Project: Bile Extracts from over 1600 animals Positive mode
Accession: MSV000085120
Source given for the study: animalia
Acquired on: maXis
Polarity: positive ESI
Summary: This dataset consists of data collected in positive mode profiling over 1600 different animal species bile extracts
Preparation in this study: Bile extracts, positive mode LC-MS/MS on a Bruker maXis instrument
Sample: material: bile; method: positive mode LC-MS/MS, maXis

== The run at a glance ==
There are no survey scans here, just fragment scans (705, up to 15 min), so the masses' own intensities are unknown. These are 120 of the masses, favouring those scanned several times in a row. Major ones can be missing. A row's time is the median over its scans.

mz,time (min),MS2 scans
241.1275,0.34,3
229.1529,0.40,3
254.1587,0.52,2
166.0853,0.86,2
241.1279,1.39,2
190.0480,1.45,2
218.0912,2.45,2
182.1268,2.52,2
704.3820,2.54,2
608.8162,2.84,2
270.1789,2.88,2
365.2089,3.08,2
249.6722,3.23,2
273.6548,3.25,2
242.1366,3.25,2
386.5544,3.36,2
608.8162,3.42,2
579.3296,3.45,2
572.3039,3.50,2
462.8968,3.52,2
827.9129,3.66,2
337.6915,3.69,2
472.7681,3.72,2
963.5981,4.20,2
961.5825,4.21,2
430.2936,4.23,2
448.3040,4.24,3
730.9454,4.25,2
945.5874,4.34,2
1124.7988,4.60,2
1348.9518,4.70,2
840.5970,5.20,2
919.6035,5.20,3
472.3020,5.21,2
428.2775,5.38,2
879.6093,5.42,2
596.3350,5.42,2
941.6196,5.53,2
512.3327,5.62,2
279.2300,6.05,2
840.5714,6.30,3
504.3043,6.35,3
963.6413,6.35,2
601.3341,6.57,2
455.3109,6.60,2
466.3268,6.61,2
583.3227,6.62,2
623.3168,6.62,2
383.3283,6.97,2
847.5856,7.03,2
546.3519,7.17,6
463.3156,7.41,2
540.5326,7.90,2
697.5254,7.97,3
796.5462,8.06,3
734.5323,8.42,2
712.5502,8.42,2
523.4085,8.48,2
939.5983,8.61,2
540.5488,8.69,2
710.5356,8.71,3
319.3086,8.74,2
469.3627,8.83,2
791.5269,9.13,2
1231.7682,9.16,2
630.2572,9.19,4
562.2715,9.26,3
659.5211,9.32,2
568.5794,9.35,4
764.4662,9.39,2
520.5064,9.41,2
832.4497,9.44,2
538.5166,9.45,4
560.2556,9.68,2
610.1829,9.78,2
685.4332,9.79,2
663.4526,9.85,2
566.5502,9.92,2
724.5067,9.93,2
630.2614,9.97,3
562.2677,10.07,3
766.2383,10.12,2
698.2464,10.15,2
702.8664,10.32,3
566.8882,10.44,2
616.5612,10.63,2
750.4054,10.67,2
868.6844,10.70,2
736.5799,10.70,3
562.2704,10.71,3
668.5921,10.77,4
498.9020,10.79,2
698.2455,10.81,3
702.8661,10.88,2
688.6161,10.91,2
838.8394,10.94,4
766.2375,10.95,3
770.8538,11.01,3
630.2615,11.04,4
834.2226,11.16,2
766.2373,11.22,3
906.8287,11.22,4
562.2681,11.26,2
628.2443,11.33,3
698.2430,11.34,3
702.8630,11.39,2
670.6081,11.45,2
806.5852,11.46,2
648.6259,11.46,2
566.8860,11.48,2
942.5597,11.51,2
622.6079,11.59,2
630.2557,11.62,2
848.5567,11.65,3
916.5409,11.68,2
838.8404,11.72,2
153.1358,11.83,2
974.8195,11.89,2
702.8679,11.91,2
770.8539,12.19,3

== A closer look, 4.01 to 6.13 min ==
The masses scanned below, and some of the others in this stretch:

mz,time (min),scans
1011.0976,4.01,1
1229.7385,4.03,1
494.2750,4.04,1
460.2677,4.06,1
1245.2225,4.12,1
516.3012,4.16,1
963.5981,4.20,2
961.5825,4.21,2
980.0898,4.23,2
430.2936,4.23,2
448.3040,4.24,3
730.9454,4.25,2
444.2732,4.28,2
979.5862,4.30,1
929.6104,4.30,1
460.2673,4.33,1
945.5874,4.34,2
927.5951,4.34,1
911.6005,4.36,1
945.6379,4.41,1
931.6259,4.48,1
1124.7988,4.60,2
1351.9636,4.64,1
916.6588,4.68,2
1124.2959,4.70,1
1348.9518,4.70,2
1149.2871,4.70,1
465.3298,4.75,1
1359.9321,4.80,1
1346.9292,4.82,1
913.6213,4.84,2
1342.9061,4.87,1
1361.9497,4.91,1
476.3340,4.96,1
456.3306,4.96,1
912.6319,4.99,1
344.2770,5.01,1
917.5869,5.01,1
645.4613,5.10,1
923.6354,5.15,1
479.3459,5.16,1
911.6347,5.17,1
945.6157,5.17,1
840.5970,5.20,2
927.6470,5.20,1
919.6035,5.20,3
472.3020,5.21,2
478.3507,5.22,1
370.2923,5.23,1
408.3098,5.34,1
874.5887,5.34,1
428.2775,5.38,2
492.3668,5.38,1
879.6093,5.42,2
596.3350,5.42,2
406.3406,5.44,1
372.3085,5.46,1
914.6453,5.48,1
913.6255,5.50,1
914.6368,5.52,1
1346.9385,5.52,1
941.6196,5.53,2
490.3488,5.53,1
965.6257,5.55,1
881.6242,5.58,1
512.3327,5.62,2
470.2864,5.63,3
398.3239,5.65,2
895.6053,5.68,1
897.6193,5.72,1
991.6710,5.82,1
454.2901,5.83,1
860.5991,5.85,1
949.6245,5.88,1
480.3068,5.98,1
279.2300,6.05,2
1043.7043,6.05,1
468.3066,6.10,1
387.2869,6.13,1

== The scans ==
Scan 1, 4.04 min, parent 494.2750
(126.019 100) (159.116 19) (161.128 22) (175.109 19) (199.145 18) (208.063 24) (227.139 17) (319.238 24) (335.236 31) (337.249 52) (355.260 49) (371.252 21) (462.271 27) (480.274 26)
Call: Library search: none. No formula scored well. By mass alone: 159.116 C12H15+.

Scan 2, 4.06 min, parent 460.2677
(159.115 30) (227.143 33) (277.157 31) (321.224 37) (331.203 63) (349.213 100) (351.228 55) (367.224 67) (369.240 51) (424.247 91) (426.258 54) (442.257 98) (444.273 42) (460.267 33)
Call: Likely formula C26H37NO6 ([M+H]+, ion C26H38NO6+). Likely class: Steroids and steroid derivatives.
Possible structures (probability):
Glycodehydrocholic acid, CC(CCC(=O)NCC(=O)O)C1CCC2C3C(=O)CC4CC(=O)CCC4(C)C3CC(=O)C12C as [M+H]+, p=0.24
CC(CCC(=O)NCC(=O)O)C1CCC2C3C(=O)C(=O)C4CC(O)CCC4(C)C3CC(O)C12C as [M+H-H2O]+ (in silico), p=0.06
not listed, p=0.70
Assigned peaks:
159.115 C12H15+
227.143 C16H19O+
321.224 C16H33O6+ (loss of C10H5N)
331.203 C24H27O+
349.213 C24H29O2+
351.228 C24H31O2+ (loss of C2H7NO4)
367.224 C24H31O3+ (loss of C2H7NO3)
369.240 C24H33O3+ (loss of C2H5NO3)
424.247 C26H34NO4+ (loss of 2 H2O)
442.257 C26H36NO5+ (loss of H2O)
460.267 C26H38NO6+ (precursor)

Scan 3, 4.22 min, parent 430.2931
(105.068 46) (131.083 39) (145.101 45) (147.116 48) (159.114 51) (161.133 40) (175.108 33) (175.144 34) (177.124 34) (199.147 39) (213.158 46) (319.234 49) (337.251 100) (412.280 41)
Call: Ion formula C26H40NO4+; adduct and structure open. May be an in-source fragment.

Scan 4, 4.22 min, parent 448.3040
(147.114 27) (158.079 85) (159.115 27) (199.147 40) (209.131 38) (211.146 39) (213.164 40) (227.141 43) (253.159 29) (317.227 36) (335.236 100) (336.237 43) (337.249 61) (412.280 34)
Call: Ion formula C26H42NO5+; adduct and structure open. Likely class: Steroids and steroid derivatives.
Assigned peaks:
158.079 C7H12NO3+
159.115 C12H15+
199.147 C15H19+
209.131 C16H17+
211.146 C16H19+
227.141 C16H19O+
335.236 C24H31O+
337.249 C24H33O+
412.280 C26H38NO3+ (loss of 2 H2O)

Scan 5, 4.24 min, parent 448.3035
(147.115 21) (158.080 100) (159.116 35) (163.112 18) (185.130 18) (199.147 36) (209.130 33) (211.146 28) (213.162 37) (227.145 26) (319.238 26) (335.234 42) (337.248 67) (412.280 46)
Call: Ion formula C26H42NO5+; adduct and structure open. Likely class: Steroids and steroid derivatives. A better scan would help confirm this.
Assigned peaks:
147.115 C11H15+
158.080 C7H12NO3+
159.116 C12H15+
185.130 C14H17+
199.147 C15H19+
209.130 C16H17+
211.146 C16H19+
213.162 C16H21+
319.238 C24H31+
335.234 C24H31O+
337.248 C24H33O+
412.280 C26H38NO3+ (loss of 2 H2O)

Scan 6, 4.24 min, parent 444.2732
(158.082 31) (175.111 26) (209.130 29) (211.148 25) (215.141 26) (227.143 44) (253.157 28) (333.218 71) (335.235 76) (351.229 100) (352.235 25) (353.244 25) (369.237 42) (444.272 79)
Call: Ion formula C26H38NO5+; adduct and structure open. Likely class: Steroids and steroid derivatives.
Assigned peaks:
175.111 C12H15O+
209.130 C16H17+
211.148 C16H19+
215.141 C15H19O+
227.143 C16H19O+
253.157 C18H21O+ (loss of C8H17NO4)
333.218 C24H29O+
335.235 C24H31O+ (loss of C2H7NO4)
351.229 C24H31O2+ (loss of C2H7NO3)
353.244 C24H33O2+ (loss of C2H5NO3)
369.237 C24H33O3+ (loss of C2H5NO2)
444.272 C26H38NO5+ (precursor)

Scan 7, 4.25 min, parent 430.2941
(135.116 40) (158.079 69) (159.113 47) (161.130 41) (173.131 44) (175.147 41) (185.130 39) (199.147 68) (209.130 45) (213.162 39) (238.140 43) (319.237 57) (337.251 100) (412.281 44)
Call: Ion formula C26H40NO4+; adduct and structure open. Likely class: Steroids and steroid derivatives.
Assigned peaks:
135.116 C10H15+
158.079 C7H12NO3+
173.131 C13H17+
175.147 C13H19+
185.130 C14H17+
199.147 C15H19+
209.130 C16H17+
213.162 C16H21+
319.237 C24H31+
337.251 C24H33O+ (loss of C2H7NO3)
412.281 C26H38NO3+ (loss of H2O)

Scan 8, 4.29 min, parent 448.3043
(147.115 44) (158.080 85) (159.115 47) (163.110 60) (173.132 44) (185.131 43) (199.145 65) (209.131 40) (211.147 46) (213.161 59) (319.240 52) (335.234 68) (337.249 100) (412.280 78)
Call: Ion formula C26H42NO5+; adduct and structure open. Likely class: Steroids and steroid derivatives.
Assigned peaks:
147.115 C11H15+
158.080 C7H12NO3+
159.115 C12H15+
163.110 C11H15O+
173.132 C13H17+
185.131 C14H17+
199.145 C15H19+
209.131 C16H17+
211.147 C16H19+
213.161 C16H21+
319.240 C24H31+
335.234 C24H31O+
337.249 C24H33O+
412.280 C26H38NO3+ (loss of 2 H2O)

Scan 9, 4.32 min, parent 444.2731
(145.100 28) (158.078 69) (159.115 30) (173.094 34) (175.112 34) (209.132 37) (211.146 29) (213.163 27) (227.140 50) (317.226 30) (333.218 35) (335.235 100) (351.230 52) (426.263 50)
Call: Ion formula probably C26H38NO5+.
Assigned peaks:
145.100 C11H13+
159.115 C12H15+
173.094 C12H13O+
209.132 C16H17+
211.146 C16H19+
213.163 C16H21+
227.140 C16H19O+
317.226 C24H29+
333.218 C24H29O+
335.235 C24H31O+ (loss of C2H7NO4)
351.230 C24H31O2+ (loss of C2H7NO3)
426.263 C26H36NO4+ (loss of H2O)

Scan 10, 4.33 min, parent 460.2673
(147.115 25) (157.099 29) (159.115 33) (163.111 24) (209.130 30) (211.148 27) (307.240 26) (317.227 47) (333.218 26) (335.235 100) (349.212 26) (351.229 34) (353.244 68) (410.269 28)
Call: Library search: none. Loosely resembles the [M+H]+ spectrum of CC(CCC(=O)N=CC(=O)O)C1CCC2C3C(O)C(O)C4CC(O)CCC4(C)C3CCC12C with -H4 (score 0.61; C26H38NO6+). No formula scored well. By mass alone: 159.115 C12H15+, 147.115 C11H15+.

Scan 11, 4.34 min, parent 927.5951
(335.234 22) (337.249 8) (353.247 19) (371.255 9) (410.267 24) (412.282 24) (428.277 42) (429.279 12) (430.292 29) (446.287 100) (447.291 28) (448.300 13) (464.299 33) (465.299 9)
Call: Ion formula probably C52H83N2O12+. Likely class: Steroids and steroid derivatives.
Assigned peaks:
335.234 C24H31O+
337.249 C24H33O+
353.247 C24H33O2+
371.255 C24H35O3+
410.267 C26H36NO3+
412.282 C26H38NO3+
428.277 C26H38NO4+
430.292 C26H40NO4+
446.287 C26H40NO5+
448.300 C26H42NO5+
464.299 C26H42NO6+

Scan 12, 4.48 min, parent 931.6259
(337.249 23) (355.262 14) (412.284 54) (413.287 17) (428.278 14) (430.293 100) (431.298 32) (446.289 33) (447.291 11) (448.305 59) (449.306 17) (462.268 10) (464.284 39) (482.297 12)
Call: Ion formula probably C52H87N2O12+. A better scan would help confirm this.
Assigned peaks:
355.262 C24H35O2+
430.293 C26H40NO4+
462.268 C22H40NO9+

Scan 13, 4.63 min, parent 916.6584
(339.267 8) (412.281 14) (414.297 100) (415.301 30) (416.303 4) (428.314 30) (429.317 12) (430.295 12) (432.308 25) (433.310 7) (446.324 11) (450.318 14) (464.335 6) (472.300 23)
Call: Ion formula probably C52H90N3O10+. Another ion of the same compound would help confirm this.
Assigned peaks:
339.267 C24H35O+
412.281 C26H38NO3+
414.297 C26H40NO3+
428.314 C27H42NO3+
432.308 C26H42NO4+
446.324 C27H44NO4+
450.318 C26H44NO5+
464.335 C27H46NO5+

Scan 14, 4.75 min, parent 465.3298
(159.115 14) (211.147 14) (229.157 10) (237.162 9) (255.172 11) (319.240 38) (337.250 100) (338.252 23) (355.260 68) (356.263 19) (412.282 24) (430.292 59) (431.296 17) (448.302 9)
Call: [M+NH4]+ of C26H41NO5; best candidate, uncertain: 7-oxo-glycolithocholate, CC(CCC(=O)NCC(=O)O)C1CCC2C3C(=O)CC4CC(O)CCC4(C)C3CCC12C. Likely class: Steroids and steroid derivatives.
Possible structures for C26H41NO5 [M+NH4]+ (probability):
7-oxo-glycolithocholate, CC(CCC(=O)NCC(=O)O)C1CCC2C3C(=O)CC4CC(O)CCC4(C)C3CCC12C, p=0.55
not listed, p=0.45
Assigned peaks:
159.115 C12H15+
211.147 C16H19+
229.157 C16H21O+
237.162 C18H21+
255.172 C18H23O+
319.240 C24H31+
337.250 C24H33O+
355.260 C24H35O2+
412.282 C26H38NO3+ (loss of 2 H2O + NH3)
430.292 C26H40NO4+ (loss of H2O + NH3)
448.302 C26H42NO5+ (loss of NH3)

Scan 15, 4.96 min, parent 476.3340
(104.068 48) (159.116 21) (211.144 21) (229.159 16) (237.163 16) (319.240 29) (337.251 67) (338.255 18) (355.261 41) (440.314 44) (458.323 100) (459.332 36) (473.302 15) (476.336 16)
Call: Ion formula C28H46NO5+; adduct and structure open. Likely class: Steroids and steroid derivatives. A better scan would help confirm this.
Assigned peaks:
159.116 C12H15+
237.163 C18H21+
355.261 C24H35O2+ (loss of C4H11NO3)
440.314 C28H42NO3+ (loss of 2 H2O)
458.323 C28H44NO4+ (loss of H2O)
459.332 C28H45NO4+•
476.336 C28H46NO5+ (precursor)

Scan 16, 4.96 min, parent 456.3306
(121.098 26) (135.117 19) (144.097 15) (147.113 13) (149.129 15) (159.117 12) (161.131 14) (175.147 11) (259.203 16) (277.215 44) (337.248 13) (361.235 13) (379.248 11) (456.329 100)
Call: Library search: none. No formula scored well. By mass alone: 135.117 C10H15+.

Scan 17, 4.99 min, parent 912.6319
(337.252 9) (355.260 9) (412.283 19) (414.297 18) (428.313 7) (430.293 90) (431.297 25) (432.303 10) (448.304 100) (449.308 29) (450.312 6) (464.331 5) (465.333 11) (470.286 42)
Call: Ion formula probably C52H86N3O10+. Another ion of the same compound would help confirm this.
Assigned peaks:
337.252 C24H33O+
355.260 C24H35O2+
412.283 C26H38NO3+
414.297 C26H40NO3+
428.313 C27H42NO3+
430.293 C26H40NO4+
448.304 C26H42NO5+
465.333 C31H45O3+

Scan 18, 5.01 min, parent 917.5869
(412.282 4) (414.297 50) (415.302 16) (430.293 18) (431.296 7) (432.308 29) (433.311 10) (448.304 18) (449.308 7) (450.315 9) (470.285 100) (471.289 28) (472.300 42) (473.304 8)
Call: Ion formula probably C52H82N2NaO10+.
Assigned peaks:
412.282 C26H38NO3+
448.304 C26H42NO5+

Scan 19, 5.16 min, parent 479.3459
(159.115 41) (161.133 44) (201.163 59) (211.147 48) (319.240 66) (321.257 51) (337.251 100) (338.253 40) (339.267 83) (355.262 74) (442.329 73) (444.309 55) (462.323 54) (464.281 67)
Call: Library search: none. Candidate ion formulas, none certain: C27H47N2O5+, score 0.83. Assuming C27H47N2O5+: fragment formulas: 444.309 C27H42NO4+, 355.262 C24H35O2+, 339.267 C24H35O+, 337.251 C24H33O+, 321.257 C24H33+, 319.240 C24H31+, 211.147 C16H19+, 201.163 C15H21+, 159.115 C12H15+. Mass differences fit H2O + NH3 to 444.309.

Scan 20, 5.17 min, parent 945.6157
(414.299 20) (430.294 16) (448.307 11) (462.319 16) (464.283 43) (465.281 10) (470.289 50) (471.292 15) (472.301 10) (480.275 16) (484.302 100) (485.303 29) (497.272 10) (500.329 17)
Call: Ion formula probably C54H86N2NaO10+. Another ion of the same compound would help confirm this.

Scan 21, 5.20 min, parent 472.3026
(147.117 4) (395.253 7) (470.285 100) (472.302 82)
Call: Ion formula probably C26H43NNaO5+.

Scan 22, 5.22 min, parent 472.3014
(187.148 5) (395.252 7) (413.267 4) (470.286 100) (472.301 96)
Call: Ion formula probably C26H43NNaO5+.

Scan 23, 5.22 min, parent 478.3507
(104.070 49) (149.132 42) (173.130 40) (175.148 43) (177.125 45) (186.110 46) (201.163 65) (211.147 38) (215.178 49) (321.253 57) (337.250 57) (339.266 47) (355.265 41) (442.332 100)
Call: Ion formula C28H48NO5+; adduct and structure open.

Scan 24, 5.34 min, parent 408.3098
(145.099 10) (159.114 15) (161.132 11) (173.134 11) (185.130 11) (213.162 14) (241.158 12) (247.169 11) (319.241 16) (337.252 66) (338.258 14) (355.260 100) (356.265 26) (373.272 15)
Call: Tentatively 7alpha-hydroxy-3-oxo-5beta-cholan-24-oate, CC(CCC(=O)O)C1CCC2C3C(O)CC4CC(=O)CCC4(C)C3CCC12C or a related isomer (C24H38O4, [M+NH4]+). Likely class: Steroids and steroid derivatives.
Possible structures for C24H38O4 [M+NH4]+ (probability):
7alpha-hydroxy-3-oxo-5beta-cholan-24-oate, CC(CCC(=O)O)C1CCC2C3C(O)CC4CC(=O)CCC4(C)C3CCC12C, p=0.39
12alpha-hydroxy-3-oxo-5beta-cholan-24-oate, CC(CCC(=O)O)C1CCC2C3CCC4CC(=O)CCC4(C)C3CC(O)C12C, p=0.24
3beta-Hydroxy-11-oxo-5beta-cholan-24-oic Acid, CC(CCC(=O)O)C1CCC2C3CCC4CC(O)CCC4(C)C3C(=O)CC12C, p=0.06
CC(CCC(=O)O)C1CCC2C3CC(=O)C4CC(O)CCC4(C)C3CCC12C, p=0.05
not listed, p=0.26
Assigned peaks:
145.099 C11H13+
161.132 C12H17+
185.130 C14H17+
213.162 C16H21+
247.169 C16H23O2+ (loss of C8H19NO2)
319.241 C24H31+
337.252 C24H33O+
355.260 C24H35O2+ (loss of 2 H2O + NH3)
373.272 C24H37O3+ (loss of H2O + NH3)

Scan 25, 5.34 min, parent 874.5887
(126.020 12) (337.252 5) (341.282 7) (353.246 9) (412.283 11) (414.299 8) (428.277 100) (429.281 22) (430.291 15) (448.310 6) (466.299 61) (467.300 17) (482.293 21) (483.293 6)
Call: Ion formula probably C50H84NO9S+. A better scan would help confirm this.
Assigned peaks:
126.020 C2H8NO3S+
430.291 C26H40NO4+
482.293 C26H44NO5S+

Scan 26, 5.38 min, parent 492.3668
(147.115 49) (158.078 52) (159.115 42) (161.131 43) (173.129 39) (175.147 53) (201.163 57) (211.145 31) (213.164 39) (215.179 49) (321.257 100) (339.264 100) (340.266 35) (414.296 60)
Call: Ion formula probably C29H50NO5+. A better scan would help confirm this.

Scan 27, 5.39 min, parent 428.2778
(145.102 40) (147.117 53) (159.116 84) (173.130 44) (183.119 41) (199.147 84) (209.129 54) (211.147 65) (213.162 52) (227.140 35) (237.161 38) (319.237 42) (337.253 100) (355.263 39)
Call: Ion formula C26H38NO4+; adduct and structure open. Likely class: Steroids and steroid derivatives.
Assigned peaks:
159.116 C12H15+
173.130 C13H17+
199.147 C15H19+
211.147 C16H19+
213.162 C16H21+
227.140 C16H19O+
237.161 C18H21+ (loss of C8H17NO4)
355.263 C24H35O2+ (loss of C2H3NO2)

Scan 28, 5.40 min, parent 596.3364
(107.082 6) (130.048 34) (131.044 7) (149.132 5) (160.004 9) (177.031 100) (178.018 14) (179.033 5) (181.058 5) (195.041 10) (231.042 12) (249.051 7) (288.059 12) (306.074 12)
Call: Ion formula probably C30H50N3O7S+.
Assigned peaks:
130.048 C5H8NO3+
131.044 C4H7N2O3+
149.132 C11H17+
178.018 C8H6N2OS+•
179.033 C9H7O4+
181.058 C8H9N2O3+

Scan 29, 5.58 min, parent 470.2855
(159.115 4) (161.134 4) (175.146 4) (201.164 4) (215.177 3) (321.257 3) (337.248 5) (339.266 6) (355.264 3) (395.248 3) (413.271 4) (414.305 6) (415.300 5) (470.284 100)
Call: Ion formula probably C21H45NO8P+. Another ion of the same compound would help confirm this.

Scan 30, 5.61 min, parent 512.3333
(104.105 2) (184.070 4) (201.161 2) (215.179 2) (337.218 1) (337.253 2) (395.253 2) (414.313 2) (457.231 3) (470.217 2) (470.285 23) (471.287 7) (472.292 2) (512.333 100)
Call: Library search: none. No formula scored well. Mass differences fit C3H6 to 470.285. By mass alone: 104.105 C5H14NO+.

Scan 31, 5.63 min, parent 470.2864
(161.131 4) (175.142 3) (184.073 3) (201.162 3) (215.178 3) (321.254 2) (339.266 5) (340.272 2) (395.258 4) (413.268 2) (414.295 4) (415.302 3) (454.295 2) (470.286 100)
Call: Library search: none. No formula scored well. By mass alone: 161.131 C12H17+.

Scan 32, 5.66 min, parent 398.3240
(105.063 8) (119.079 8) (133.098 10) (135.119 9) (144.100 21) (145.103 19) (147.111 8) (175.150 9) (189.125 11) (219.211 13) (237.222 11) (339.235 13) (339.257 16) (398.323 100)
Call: Ion formula probably C23H44NO4+.

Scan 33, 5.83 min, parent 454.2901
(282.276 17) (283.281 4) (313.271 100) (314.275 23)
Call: LPE 16:0, C21H44NO7P, [M+H]+; lysophosphatidylethanolamine by its class-specific fragments.
Assigned peaks:
282.276 C18H36NO+ (loss of C3H9O6P)
313.271 C19H37O3+ (loss of C2H8NO4P)

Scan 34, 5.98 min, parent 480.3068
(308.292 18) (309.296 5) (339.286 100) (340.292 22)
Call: lysophosphatidylethanolamine; LPE 18:1; C23H46NO7P; [M+H]+. Double-bond position and branching are not determined.
Assigned peaks:
308.292 C20H38NO+ (loss of C3H9O6P)
339.286 C21H39O3+ (loss of C2H8NO4P)

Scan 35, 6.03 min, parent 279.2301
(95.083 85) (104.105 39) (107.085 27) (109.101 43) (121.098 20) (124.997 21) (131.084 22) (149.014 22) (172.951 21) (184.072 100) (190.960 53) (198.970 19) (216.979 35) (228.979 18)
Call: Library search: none. No formula scored well. By mass alone: 109.101 C8H13+, 107.085 C8H11+.

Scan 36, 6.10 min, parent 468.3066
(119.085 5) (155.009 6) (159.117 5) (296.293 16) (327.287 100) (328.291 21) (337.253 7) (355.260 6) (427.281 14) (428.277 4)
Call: Level 3: LPE 17:0 | C22H46NO7P | [M+H]+.
Assigned peaks:
119.085 C9H11+
155.009 C3H8O5P+
296.293 C19H38NO+ (loss of C3H9O6P)
327.287 C20H39O3+ (loss of C2H8NO4P)
427.281 C20H44O7P+ (loss of C2H3N)

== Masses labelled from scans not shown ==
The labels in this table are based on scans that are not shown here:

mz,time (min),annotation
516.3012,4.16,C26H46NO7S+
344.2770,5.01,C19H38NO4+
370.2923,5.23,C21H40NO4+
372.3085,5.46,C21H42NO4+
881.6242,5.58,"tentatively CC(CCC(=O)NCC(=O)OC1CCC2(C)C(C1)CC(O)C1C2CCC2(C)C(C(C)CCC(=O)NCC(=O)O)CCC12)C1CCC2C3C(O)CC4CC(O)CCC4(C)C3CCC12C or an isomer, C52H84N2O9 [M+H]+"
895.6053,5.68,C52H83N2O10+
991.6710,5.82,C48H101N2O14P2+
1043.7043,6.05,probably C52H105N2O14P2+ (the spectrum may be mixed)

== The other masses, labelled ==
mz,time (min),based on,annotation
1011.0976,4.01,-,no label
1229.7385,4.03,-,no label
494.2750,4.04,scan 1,no label
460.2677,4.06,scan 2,probably C26H37NO6 [M+H]+
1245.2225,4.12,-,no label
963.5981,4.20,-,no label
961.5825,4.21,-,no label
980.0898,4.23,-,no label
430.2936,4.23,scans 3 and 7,probably C26H40NO4+
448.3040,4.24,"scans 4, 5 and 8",C26H42NO5+
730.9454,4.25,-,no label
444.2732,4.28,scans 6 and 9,C26H38NO5+
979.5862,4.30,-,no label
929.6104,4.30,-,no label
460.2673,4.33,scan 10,no label
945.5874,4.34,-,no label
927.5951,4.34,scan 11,tentatively C52H83N2O12+
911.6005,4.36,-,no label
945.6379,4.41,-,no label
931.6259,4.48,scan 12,tentatively C52H87N2O12+
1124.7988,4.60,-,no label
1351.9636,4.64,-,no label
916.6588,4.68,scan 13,tentatively C52H90N3O10+
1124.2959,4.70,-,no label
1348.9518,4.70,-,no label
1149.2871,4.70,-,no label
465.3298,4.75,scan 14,"tentatively 7-oxo-glycolithocholate, C26H41NO5 [M+NH4]+"
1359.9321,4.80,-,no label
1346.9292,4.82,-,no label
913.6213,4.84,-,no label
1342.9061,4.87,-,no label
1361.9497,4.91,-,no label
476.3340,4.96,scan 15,probably C28H46NO5+
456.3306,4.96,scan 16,no label
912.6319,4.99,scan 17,tentatively C52H86N3O10+
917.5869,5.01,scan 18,tentatively C52H82N2NaO10+
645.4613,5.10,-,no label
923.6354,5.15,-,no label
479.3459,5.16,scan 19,no label
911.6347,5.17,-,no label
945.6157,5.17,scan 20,tentatively C54H86N2NaO10+
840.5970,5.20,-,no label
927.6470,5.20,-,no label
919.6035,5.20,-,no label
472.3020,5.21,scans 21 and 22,tentatively C26H43NNaO5+
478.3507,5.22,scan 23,probably C28H48NO5+
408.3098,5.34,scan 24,"tentatively 7alpha-hydroxy-3-oxo-5beta-cholan-24-oate or an isomer, C24H38O4 [M+NH4]+"
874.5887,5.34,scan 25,tentatively C50H84NO9S+
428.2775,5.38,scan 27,C26H38NO4+
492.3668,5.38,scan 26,tentatively C29H50NO5+
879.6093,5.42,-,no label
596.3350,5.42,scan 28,tentatively C30H50N3O7S+
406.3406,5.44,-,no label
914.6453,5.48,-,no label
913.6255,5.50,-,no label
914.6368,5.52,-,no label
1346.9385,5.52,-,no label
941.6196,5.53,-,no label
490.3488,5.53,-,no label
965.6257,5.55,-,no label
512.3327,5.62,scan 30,no label
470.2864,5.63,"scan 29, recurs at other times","tentatively C21H45NO8P+ (perhaps background, or a peak's tail)"
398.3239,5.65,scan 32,tentatively C23H44NO4+
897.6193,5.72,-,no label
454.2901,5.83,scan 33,"LPE 16:0, C21H44NO7P [M+H]+"
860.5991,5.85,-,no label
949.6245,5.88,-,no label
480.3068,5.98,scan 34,"LPE 18:1, C23H46NO7P [M+H]+"
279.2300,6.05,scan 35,no label
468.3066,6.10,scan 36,"LPE 17:0, C22H46NO7P [M+H]+"
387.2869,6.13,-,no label